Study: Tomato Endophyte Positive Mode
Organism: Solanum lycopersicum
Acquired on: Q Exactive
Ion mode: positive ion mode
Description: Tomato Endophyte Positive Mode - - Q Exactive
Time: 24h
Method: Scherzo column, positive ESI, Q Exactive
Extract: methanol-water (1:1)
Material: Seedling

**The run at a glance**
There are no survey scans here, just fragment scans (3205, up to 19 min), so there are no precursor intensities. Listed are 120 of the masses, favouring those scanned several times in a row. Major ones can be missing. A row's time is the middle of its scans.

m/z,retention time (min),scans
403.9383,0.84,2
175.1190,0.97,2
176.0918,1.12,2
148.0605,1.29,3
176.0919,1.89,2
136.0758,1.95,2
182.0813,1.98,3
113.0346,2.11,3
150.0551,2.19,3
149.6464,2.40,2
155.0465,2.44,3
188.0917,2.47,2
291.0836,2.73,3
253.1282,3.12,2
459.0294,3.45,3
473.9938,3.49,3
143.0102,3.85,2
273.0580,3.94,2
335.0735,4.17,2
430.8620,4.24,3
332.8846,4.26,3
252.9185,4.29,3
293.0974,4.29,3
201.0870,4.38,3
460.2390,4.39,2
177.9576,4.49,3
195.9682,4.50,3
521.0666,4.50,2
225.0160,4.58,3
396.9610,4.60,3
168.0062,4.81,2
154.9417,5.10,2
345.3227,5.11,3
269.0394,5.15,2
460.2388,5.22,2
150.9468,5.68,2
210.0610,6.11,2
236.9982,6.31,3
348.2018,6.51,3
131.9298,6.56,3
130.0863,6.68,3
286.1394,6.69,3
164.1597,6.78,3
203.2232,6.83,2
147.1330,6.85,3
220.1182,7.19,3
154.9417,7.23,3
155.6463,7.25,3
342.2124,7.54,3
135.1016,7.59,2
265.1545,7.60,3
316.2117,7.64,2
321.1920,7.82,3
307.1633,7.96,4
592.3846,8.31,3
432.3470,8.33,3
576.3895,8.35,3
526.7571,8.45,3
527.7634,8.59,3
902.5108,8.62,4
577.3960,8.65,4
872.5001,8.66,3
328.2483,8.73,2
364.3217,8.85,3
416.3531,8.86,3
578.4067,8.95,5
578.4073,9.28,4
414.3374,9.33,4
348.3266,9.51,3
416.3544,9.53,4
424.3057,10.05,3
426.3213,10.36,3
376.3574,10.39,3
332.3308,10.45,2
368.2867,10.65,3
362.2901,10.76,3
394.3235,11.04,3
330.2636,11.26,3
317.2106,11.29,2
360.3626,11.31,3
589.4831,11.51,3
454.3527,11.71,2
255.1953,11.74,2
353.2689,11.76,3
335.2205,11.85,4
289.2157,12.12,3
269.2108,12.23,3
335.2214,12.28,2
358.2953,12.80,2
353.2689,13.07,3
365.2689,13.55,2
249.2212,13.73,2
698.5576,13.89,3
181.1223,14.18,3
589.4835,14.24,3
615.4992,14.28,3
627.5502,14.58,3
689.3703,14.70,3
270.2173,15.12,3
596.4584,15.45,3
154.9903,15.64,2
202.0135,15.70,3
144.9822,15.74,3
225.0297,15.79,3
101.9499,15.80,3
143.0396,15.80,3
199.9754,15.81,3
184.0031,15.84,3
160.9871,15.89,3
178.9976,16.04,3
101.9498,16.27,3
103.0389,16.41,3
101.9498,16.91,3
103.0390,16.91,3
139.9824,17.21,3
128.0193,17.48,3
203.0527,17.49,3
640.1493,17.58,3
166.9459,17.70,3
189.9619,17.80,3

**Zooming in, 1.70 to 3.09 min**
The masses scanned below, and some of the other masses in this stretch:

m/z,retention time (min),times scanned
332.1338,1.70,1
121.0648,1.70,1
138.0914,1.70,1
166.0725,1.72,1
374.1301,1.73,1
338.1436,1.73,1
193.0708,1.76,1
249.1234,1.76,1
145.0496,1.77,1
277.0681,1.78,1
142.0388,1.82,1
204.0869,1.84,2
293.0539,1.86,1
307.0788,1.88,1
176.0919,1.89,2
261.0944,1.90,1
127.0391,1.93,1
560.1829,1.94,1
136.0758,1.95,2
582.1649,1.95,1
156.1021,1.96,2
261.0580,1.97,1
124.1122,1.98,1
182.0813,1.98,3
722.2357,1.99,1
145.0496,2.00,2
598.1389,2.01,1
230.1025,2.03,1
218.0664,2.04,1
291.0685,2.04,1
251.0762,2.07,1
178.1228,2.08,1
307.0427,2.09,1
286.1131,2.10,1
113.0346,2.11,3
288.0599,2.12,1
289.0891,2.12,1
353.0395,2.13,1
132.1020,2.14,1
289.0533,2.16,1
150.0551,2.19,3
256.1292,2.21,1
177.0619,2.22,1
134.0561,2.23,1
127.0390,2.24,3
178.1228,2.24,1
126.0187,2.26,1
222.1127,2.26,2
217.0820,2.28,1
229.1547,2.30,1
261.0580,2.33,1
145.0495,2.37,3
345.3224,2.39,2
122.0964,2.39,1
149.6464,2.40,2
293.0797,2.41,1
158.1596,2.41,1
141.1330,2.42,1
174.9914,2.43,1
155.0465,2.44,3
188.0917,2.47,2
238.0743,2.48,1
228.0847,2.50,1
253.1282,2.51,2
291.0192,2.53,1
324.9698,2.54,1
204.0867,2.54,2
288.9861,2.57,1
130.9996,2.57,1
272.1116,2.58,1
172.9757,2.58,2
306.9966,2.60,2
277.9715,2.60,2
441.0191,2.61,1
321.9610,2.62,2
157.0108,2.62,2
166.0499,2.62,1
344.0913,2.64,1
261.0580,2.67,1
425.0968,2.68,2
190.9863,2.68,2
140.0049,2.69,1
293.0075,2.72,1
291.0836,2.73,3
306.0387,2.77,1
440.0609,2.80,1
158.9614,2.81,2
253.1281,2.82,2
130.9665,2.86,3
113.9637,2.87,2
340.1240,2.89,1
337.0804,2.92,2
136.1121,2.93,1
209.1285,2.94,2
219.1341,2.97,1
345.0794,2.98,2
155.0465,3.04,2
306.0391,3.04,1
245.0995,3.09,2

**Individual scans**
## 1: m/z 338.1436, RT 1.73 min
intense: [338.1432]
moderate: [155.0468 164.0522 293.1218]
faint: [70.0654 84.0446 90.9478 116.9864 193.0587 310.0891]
Mass differences fit CH3NO to 293.1218. Fragments with one fitting formula: 84.0446 C4H6NO+, 70.0654 C4H8N+.

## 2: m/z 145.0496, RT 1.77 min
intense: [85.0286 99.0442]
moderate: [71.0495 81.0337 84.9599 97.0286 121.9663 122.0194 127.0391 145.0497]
Composition C6H9O4+; not identified further.
Peaks: 145.0497: C6H9O4+ (precursor); 127.0391: C6H7O3+ (H2O lost); 99.0442: C5H7O2+ (CH2O2 lost); 97.0286: C5H5O2+ (CH4O2 lost); 85.0286: C4H5O2+ (C2H4O2 lost); 81.0337: C5H5O+ (CH2O2 + H2O lost); 71.0495: C4H7O+ (C2H2O3 lost)

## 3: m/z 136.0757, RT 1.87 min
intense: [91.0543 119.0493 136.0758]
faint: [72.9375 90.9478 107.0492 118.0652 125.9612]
Composition C8H10NO+; not identified further. May be an in-source fragment.
Peaks: 136.0758: C8H10NO+ (precursor); 119.0493: C8H7O+ (NH3 lost); 118.0652: C8H8N+ (H2O lost); 91.0543: C7H7+ (CH3NO lost)

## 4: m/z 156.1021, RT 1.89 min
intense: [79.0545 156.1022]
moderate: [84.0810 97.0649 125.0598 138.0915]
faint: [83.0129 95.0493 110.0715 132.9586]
Composition C8H14NO2+; not identified further.
Peaks: 156.1022: C8H14NO2+ (precursor); 138.0915: C8H12NO+ (H2O lost); 125.0598: C7H9O2+ (CH5N lost); 97.0649: C6H9O+ (C2H5NO lost); 95.0493: C6H7O+ (C2H7NO lost); 84.0810: C5H10N+ (C3H4O2 lost); 83.0129: C4H3O2+ (C4H11N lost); 79.0545: C6H7+ (C2H7NO2 lost)

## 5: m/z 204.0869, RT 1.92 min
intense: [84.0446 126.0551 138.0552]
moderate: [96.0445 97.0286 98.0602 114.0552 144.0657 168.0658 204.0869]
Composition C8H14NO5+; not identified further. Class: Organooxygen compounds.
Peaks: 204.0869: C8H14NO5+ (precursor); 168.0658: C8H10NO3+ (2 H2O lost); 144.0657: C6H10NO3+ (C2H4O2 lost); 138.0552: C7H8NO2+; 126.0551: C6H8NO2+ (C2H6O3 lost); 114.0552: C5H8NO2+ (C3H6O3 lost); 98.0602: C5H8NO+; 97.0286: C5H5O2+; 96.0445: C5H6NO+; 84.0446: C4H6NO+

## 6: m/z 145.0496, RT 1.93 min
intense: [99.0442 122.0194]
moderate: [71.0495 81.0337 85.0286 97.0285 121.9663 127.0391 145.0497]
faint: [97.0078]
Composition C6H9O4+; not identified further.
Peaks: 145.0497: C6H9O4+ (precursor); 127.0391: C6H7O3+ (H2O lost); 99.0442: C5H7O2+ (CH2O2 lost); 97.0285: C5H5O2+ (CH4O2 lost); 85.0286: C4H5O2+ (C2H4O2 lost); 81.0337: C5H5O+ (CH2O2 + H2O lost); 71.0495: C4H7O+ (C2H2O3 lost)

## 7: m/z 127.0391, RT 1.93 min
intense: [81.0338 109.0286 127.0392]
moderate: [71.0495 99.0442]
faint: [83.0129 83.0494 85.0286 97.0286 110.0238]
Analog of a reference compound (Cc1cc(O)c(C)o1); mass difference +13.9793, +O -H2. Ion C6H7O3+, neutral C6H6O3. The formula is firmer than the structure.
Peaks: 127.0392: C6H7O3+ (precursor); 109.0286: C6H5O2+ (H2O lost); 99.0442: C5H7O2+ (CO lost); 85.0286: C4H5O2+ (C2H2O lost); 83.0129: C4H3O2+ (C2H4O lost); 81.0338: C5H5O+ (CH2O2 lost); 71.0495: C4H7O+ (C2O2 lost)

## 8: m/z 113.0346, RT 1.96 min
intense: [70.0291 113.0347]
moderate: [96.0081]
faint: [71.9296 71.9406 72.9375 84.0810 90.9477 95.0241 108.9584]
Neutral formula C4H4N2O2 ([M+H]+); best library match Uracil, SMILES O=c1cc[nH]c(=O)[nH]1. Regioisomers cannot be ruled out by MS2. Belongs to Diazines.
Peaks: 113.0347: C4H5N2O2+ (precursor); 96.0081: C4H2NO2+ (NH3 lost); 95.0241: C4H3N2O+ (H2O lost); 70.0291: C3H4NO+ (HNCO lost)

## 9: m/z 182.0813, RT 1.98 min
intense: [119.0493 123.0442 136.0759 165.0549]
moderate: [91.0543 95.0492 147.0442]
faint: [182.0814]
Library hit: Tyrosine; C9H11NO3; [M+H]+; c1cc(CC(N)C(=O)O)ccc1O.
Peaks: 182.0814: C9H12NO3+ (precursor); 165.0549: C9H9O3+ (NH3 lost); 147.0442: C9H7O2+ (H2O + NH3 lost); 136.0759: C8H10NO+ (CH2O2 lost); 123.0442: C7H7O2+ (C2H5NO lost); 119.0493: C8H7O+ (CH5NO2 lost); 95.0492: C6H7O+ (C3H5NO2 lost); 91.0543: C7H7+ (C2H5NO3 lost)

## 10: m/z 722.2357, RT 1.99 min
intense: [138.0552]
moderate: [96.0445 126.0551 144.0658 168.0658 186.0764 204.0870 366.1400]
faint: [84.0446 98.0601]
Tentatively CC(=O)NC1C(O)OC(CO)C(O)C1OC1OC(C(=O)O)C(OC2OC(CO)C(OC3OC(CO)C(O)C(O)C3O)C(O)C2O)C(O)C1O or a related isomer (C26H43NO22, [M+H]+). Class: Organooxygen compounds.
Peaks: 366.1400: C14H24NO10+; 204.0870: C8H14NO5+; 186.0764: C8H12NO4+; 168.0658: C8H10NO3+; 144.0658: C6H10NO3+; 138.0552: C7H8NO2+; 126.0551: C6H8NO2+; 98.0601: C5H8NO+; 96.0445: C5H6NO+; 84.0446: C4H6NO+

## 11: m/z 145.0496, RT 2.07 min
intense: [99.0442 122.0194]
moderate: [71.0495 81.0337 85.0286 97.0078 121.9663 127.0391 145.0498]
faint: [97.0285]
Composition C6H9O4+; not identified further.
Peaks: 145.0498: C6H9O4+ (precursor); 127.0391: C6H7O3+ (H2O lost); 99.0442: C5H7O2+ (CH2O2 lost); 97.0285: C5H5O2+ (CH4O2 lost); 85.0286: C4H5O2+ (C2H4O2 lost); 81.0337: C5H5O+ (CH2O2 + H2O lost); 71.0495: C4H7O+ (C2H2O3 lost)

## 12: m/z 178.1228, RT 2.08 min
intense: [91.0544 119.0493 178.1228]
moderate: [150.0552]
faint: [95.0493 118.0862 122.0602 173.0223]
Composition C11H16NO+; not identified further.
Peaks: 178.1228: C11H16NO+ (precursor); 119.0493: C8H7O+ (C3H9N lost); 91.0544: C7H7+ (C4H9NO lost)
Chance of each structure for C11H16NO [M]+: [(E)-2-(4-hydroxyphenyl)ethenyl]-trimethylazanium, C[N+](C)(C)C=Cc1ccc(O)cc1, p=12%; trimethyl(phenacyl)azanium, C[N+](C)(C)CC(=O)c1ccccc1, p=10%; trimethyl-(4-methylbenzoyl)azanium, Cc1ccc(C(=O)[N+](C)(C)C)cc1, p=6%; (2-formylphenyl)methyl-trimethylazanium, C[N+](C)(C)Cc1ccccc1C=O, p=5%; other, p=67%

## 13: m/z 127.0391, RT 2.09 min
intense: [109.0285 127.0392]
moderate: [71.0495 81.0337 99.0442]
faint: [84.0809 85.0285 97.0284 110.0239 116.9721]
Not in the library, but it fragments like a known compound (Cc1cc(O)c(C)o1) offset by +13.9793 = +O -H2. That gives C6H6O3 ([M+H]+). The link is tentative.
Peaks: 127.0392: C6H7O3+ (precursor); 109.0285: C6H5O2+ (H2O lost); 99.0442: C5H7O2+ (CO lost); 85.0285: C4H5O2+ (C2H2O lost); 81.0337: C5H5O+ (CH2O2 lost); 71.0495: C4H7O+ (C2O2 lost)

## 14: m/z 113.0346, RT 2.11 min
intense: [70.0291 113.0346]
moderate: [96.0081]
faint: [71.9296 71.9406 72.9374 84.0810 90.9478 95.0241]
[M+H]+, C4H4N2O2, O=c1cc[nH]c(=O)[nH]1, Uracil [level 2] Stereochemistry is not determined.
Peaks: 113.0346: C4H5N2O2+ (precursor); 96.0081: C4H2NO2+ (NH3 lost); 95.0241: C4H3N2O+ (H2O lost); 70.0291: C3H4NO+ (HNCO lost)

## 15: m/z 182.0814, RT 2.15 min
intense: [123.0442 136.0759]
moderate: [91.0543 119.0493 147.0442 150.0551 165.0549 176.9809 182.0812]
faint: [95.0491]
Neutral formula C9H11NO3 ([M+H]+); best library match Tyrosine, SMILES NC(Cc1ccc(O)cc1)C(=O)O. Regioisomers cannot be ruled out by MS2. Class: Organic acids and derivatives > Carboxylic acids and derivatives.
Peaks: 182.0812: C9H12NO3+ (precursor); 165.0549: C9H9O3+ (NH3 lost); 147.0442: C9H7O2+ (H2O + NH3 lost); 136.0759: C8H10NO+ (CH2O2 lost); 123.0442: C7H7O2+ (C2H5NO lost); 119.0493: C8H7O+ (CH5NO2 lost); 95.0491: C6H7O+ (C3H5NO2 lost); 91.0543: C7H7+ (C2H5NO3 lost)

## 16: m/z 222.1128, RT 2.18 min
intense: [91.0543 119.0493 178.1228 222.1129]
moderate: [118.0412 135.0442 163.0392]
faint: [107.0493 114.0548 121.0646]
Composition C12H16NO3+; not identified further.
Peaks: 222.1129: C12H16NO3+ (precursor); 178.1228: C11H16NO+ (CO2 lost); 163.0392: C9H7O3+ (C3H9N lost); 135.0442: C8H7O2+ (C4H9NO lost); 119.0493: C8H7O+; 118.0412: C8H6O+•; 114.0548: C5H8NO2+; 107.0493: C7H7O+; 91.0543: C7H7+

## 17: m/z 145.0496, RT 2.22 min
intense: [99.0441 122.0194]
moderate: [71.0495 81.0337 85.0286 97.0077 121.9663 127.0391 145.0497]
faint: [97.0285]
Composition C6H9O4+; not identified further.
Peaks: 145.0497: C6H9O4+ (precursor); 127.0391: C6H7O3+ (H2O lost); 99.0441: C5H7O2+ (CH2O2 lost); 97.0285: C5H5O2+ (CH4O2 lost); 85.0286: C4H5O2+ (C2H4O2 lost); 81.0337: C5H5O+ (CH2O2 + H2O lost); 71.0495: C4H7O+ (C2H2O3 lost)

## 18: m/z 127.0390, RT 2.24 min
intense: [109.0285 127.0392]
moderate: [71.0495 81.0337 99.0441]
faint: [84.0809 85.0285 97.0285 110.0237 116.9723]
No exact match. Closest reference: a known compound, Cc1cc(O)c(C)o1 ([M+H]+ 113.0597), shifted by +13.9793 (+O -H2). Formula C6H6O3, [M+H]+. The scaffold is a hypothesis.
Peaks: 127.0392: C6H7O3+ (precursor); 109.0285: C6H5O2+ (H2O lost); 99.0441: C5H7O2+ (CO lost); 85.0285: C4H5O2+ (C2H2O lost); 81.0337: C5H5O+ (CH2O2 lost); 71.0495: C4H7O+ (C2O2 lost)

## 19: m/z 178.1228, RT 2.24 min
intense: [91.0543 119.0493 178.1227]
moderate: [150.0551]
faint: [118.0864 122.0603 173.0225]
Composition C11H16NO+; not identified further.
Peaks: 178.1227: C11H16NO+ (precursor); 119.0493: C8H7O+ (C3H9N lost); 91.0543: C7H7+ (C4H9NO lost)
Chance of each structure for C11H16NO [M]+: [(E)-2-(4-hydroxyphenyl)ethenyl]-trimethylazanium, C[N+](C)(C)C=Cc1ccc(O)cc1, p=12%; trimethyl(phenacyl)azanium, C[N+](C)(C)CC(=O)c1ccccc1, p=10%; trimethyl-(4-methylbenzoyl)azanium, Cc1ccc(C(=O)[N+](C)(C)C)cc1, p=6%; (2-formylphenyl)methyl-trimethylazanium, C[N+](C)(C)Cc1ccccc1C=O, p=5%; other, p=67%

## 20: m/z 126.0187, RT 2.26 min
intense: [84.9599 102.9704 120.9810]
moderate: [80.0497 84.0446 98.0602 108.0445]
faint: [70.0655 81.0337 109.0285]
No annotation.

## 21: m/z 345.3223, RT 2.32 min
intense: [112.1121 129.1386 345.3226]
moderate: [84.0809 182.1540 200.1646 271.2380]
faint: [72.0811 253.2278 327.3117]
C18H41N4O2+; most likely C18H40N4O2 as [M+H]+. No structure assigned.
Peaks: 345.3226: C18H41N4O2+ (precursor); 327.3117: C18H39N4O+ (H2O lost); 271.2380: C15H31N2O2+ (C3H10N2 lost); 253.2278: C15H29N2O+; 200.1646: C11H22NO2+; 182.1540: C11H20NO+; 129.1386: C7H17N2+; 112.1121: C7H14N+; 84.0809: C5H10N+; 72.0811: C4H10N+
Chance of each structure for C18H40N4O2 [M+H]+: CCCCCC(O)CC(=O)NCCCNCCCCNCCCN (in silico), p=20%; other, p=80%

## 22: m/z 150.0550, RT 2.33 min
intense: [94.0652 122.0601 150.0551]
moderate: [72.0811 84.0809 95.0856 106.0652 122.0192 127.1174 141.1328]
Composition C8H8NO2+; not identified further.
Peaks: 150.0551: C8H8NO2+ (precursor); 122.0601: C7H8NO+ (CO lost); 106.0652: C7H8N+ (CO2 lost); 94.0652: C6H8N+ (C2O2 lost)
Chance of each structure for C8H9NO3 [M+H-H2O]+: Pyridoxal, Cc1ncc(CO)c(C=O)c1O, p=8%; 2-(4-aminophenyl)-2-hydroxyacetic acid, Nc1ccc(C(O)C(=O)O)cc1, p=6%; other, p=86%

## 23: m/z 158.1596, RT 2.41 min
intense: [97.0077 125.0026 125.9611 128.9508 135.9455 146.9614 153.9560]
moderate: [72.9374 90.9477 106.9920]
Unknown.

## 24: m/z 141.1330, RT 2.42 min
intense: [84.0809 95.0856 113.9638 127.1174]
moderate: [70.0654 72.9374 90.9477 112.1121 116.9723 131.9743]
Unknown.

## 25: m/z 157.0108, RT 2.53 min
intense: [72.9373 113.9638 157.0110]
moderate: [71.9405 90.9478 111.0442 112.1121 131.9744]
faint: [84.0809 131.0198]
Reads as inorganic or metal-containing ion.

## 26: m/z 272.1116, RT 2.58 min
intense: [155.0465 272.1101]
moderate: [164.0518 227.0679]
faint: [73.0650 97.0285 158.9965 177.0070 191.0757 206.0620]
Fragments with one fitting formula: 97.0285 C5H5O2+, 73.0650 C4H9O+.

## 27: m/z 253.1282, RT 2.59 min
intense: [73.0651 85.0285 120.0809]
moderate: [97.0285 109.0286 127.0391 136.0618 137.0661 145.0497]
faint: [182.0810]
Mass differences fit C6H12O6 to 73.0651. Fragments with one fitting formula: 120.0809 C8H10N+, 73.0651 C4H9O+.

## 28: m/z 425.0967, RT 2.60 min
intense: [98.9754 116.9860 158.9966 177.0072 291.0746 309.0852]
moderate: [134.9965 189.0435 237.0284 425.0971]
Reads as metal adduct ion.

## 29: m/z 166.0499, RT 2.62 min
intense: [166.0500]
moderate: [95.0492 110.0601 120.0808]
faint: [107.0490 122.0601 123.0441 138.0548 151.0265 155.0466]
C8H8NO3+; most likely C8H7NO3 as [M+H]+. No structure assigned.
Peaks: 166.0500: C8H8NO3+ (precursor); 151.0265: C7H5NO3+•; 138.0548: C7H8NO2+ (CO lost); 123.0441: C7H7O2+ (HNCO lost); 122.0601: C7H8NO+ (CO2 lost); 110.0601: C6H8NO+ (C2O2 lost); 107.0490: C7H7O+ (CHNO2 lost); 95.0492: C6H7O+ (C2HNO2 lost)
Chance of each structure for C8H7NO3 [M+H]+: Coixol, COc1ccc2nc(O)oc2c1, p=23%; 5-methoxy-3H-1,3-benzoxazol-2-one, COc1ccc2oc(=O)[nH]c2c1, p=11%; other, p=66%

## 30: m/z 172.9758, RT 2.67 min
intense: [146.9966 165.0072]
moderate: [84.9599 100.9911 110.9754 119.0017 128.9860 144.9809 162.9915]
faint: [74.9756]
Probably not a sample metabolite as such: calcium adduct ion, CaC4H5O5+.

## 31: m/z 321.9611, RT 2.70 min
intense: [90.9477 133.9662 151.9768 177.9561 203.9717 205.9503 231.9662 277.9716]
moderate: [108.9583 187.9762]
Reads as inorganic or metal-containing ion.

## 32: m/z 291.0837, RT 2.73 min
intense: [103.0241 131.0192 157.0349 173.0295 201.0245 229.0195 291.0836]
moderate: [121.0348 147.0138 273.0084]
Ion formula probably C10H20KO7+. This ion alone may not settle the call. Much of the strong signal is not assigned to this ion.

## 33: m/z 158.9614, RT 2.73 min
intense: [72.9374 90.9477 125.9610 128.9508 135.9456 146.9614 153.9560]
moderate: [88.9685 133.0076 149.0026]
Reads as salt cluster ion.

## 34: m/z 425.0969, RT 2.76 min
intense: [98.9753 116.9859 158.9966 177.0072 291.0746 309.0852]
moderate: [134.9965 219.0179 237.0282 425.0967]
Reads as metal adduct ion.

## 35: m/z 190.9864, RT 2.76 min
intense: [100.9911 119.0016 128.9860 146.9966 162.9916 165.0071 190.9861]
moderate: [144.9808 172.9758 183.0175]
Probably not a sample metabolite as such: calcium adduct ion, CaC4H7O6+.

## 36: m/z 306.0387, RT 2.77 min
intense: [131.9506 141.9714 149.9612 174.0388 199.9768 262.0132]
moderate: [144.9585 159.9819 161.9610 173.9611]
Reads as inorganic or metal-containing ion.

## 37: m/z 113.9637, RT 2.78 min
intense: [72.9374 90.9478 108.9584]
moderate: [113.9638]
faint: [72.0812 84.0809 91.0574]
Probably not a sample metabolite as such: iron adduct ion, FeC2H4NO+.

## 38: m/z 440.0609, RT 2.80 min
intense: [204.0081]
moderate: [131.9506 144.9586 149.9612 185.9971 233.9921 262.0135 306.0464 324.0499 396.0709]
Mass differences fit CO2 to 396.0709. Ranked ion formulas (unconfirmed): C13H18N3O12S+, score 0.11.

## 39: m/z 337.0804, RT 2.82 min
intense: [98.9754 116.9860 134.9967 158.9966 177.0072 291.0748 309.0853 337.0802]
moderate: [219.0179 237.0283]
Reads as metal adduct ion.

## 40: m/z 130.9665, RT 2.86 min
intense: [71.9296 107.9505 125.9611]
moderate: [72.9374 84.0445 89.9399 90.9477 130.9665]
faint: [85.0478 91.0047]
Reads as inorganic or metal-containing ion.

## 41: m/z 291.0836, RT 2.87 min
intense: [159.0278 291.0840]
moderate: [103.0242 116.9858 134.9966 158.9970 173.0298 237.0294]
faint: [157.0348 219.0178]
Composition C10H20KO7+; not identified further. This ion alone may not settle the call.

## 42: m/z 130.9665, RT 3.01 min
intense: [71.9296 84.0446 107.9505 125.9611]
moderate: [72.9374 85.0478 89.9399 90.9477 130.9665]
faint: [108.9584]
Probably not a sample metabolite as such: iron adduct ion, FeC2H5NO2+.

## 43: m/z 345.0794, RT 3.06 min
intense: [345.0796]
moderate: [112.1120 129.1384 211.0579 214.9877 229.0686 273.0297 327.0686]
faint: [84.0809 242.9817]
Mass differences fit H2O to 327.0686. Fragments with one fitting formula: 129.1384 C7H17N2+, 112.1120 C7H14N+, 84.0809 C5H10N+.

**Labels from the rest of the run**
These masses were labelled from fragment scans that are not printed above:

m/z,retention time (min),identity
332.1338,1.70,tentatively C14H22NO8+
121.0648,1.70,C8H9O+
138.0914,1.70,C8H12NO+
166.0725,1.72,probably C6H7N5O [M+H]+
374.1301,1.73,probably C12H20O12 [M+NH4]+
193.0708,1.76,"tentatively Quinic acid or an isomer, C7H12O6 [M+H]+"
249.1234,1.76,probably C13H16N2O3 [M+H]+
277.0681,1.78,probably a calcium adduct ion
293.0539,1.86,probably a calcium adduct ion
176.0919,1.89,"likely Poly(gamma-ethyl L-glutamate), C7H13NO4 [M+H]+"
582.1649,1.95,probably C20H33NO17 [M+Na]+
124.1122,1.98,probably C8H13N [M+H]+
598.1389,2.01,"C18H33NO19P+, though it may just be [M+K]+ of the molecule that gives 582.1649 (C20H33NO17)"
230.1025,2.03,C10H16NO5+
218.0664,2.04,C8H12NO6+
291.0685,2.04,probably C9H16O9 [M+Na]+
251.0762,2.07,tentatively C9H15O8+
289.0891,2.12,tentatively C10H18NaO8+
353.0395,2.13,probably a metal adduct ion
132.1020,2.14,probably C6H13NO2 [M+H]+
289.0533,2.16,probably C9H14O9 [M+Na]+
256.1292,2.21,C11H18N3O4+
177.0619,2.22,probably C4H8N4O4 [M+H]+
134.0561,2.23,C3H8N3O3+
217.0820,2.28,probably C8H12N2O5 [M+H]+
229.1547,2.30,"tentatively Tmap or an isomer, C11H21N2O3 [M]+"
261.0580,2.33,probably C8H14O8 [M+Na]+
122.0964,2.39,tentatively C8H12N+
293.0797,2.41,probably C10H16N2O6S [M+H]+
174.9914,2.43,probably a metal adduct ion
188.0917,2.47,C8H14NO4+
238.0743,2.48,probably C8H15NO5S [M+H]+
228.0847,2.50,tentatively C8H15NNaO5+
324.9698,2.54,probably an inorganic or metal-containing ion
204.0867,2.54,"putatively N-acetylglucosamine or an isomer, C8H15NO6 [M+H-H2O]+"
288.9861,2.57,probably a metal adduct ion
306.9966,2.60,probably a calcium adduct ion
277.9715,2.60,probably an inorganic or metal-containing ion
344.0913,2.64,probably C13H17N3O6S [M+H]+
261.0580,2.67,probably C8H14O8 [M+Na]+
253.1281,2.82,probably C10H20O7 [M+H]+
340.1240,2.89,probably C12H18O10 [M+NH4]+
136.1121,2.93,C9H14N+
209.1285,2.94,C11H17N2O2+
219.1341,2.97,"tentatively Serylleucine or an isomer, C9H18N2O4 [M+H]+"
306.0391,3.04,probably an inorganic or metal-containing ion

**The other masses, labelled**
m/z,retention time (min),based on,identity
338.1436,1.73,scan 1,not assigned
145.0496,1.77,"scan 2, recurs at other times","C6H9O4+ (perhaps background, or a peak's tail)"
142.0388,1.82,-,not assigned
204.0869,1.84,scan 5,C8H14NO5+
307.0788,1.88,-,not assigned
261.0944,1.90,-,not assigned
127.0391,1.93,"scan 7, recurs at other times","C6H7O3+ (perhaps background, or a peak's tail)"
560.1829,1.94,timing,probably [M+H]+ of the molecule that gives 582.1649 (C20H33NO17)
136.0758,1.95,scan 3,C8H10NO+
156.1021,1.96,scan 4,C8H14NO2+
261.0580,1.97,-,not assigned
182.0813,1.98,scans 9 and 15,"putatively Tyrosine, C9H11NO3 [M+H]+"
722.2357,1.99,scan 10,"tentatively CC(=O)NC1C(O)OC(CO)C(O)C1OC1OC(C(=O)O)C(OC2OC(CO)C(OC3OC(CO)C(O)C(O)C3O)C(O)C2O)C(O)C1O or an isomer, C26H43NO22 [M+H]+"
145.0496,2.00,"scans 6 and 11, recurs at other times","C6H9O4+ (perhaps background, or a peak's tail)"
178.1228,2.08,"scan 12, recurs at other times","C11H16NO+ (perhaps background, or a peak's tail)"
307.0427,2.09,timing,probably [M+K]+ of the molecule that gives 291.0685 (C9H16O9)
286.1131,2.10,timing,probably [M+NH4]+ of the molecule that gives 291.0685 (C9H16O9)
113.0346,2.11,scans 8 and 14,"putatively Uracil, C4H4N2O2 [M+H]+"
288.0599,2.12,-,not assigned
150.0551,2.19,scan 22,C8H8NO2+
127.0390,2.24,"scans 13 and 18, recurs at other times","probably C6H6O3 [M+H]+ (perhaps background, or a peak's tail)"
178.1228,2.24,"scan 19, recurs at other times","C11H16NO+ (perhaps background, or a peak's tail)"
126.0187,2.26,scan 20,not assigned
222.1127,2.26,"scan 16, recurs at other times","C12H16NO3+ (perhaps background, or a peak's tail)"
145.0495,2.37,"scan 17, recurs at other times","C6H9O4+ (perhaps background, or a peak's tail)"
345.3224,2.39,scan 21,probably C18H40N4O2 [M+H]+
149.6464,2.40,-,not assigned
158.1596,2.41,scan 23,not assigned
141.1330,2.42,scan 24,not assigned
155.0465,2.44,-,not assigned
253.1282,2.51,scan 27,not assigned
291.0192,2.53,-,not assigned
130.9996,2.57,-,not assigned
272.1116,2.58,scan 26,not assigned
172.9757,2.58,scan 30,probably a calcium adduct ion
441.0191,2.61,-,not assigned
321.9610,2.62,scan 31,probably an inorganic or metal-containing ion
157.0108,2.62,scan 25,probably an inorganic or metal-containing ion
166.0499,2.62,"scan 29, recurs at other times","probably C8H7NO3 [M+H]+ (perhaps background, or a peak's tail)"
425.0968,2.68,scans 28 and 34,probably a metal adduct ion
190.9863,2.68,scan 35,probably a calcium adduct ion
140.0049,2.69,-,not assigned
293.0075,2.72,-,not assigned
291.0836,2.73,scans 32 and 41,tentatively C10H20KO7+ (the spectrum may be mixed)
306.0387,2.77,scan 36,probably an inorganic or metal-containing ion
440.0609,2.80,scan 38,not assigned
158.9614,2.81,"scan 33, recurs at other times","probably a salt cluster ion (perhaps background, or a peak's tail)"
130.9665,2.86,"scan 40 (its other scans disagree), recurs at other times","probably an inorganic or metal-containing ion (perhaps background, or a peak's tail)"
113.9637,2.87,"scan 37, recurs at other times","probably an iron adduct ion (perhaps background, or a peak's tail)"
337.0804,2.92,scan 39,probably a metal adduct ion
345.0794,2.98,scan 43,not assigned
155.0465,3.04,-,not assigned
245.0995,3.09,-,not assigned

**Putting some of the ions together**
- At 1.95 min, 2 masses probably come from one molecule, C20H33NO17: 582.1649 [M+Na]+ and 560.1829 [M+H]+.
- At 2.04 min, 3 masses probably come from one molecule, C9H16O9: 291.0685 [M+Na]+, 286.1131 [M+NH4]+ and 307.0427 [M+K]+.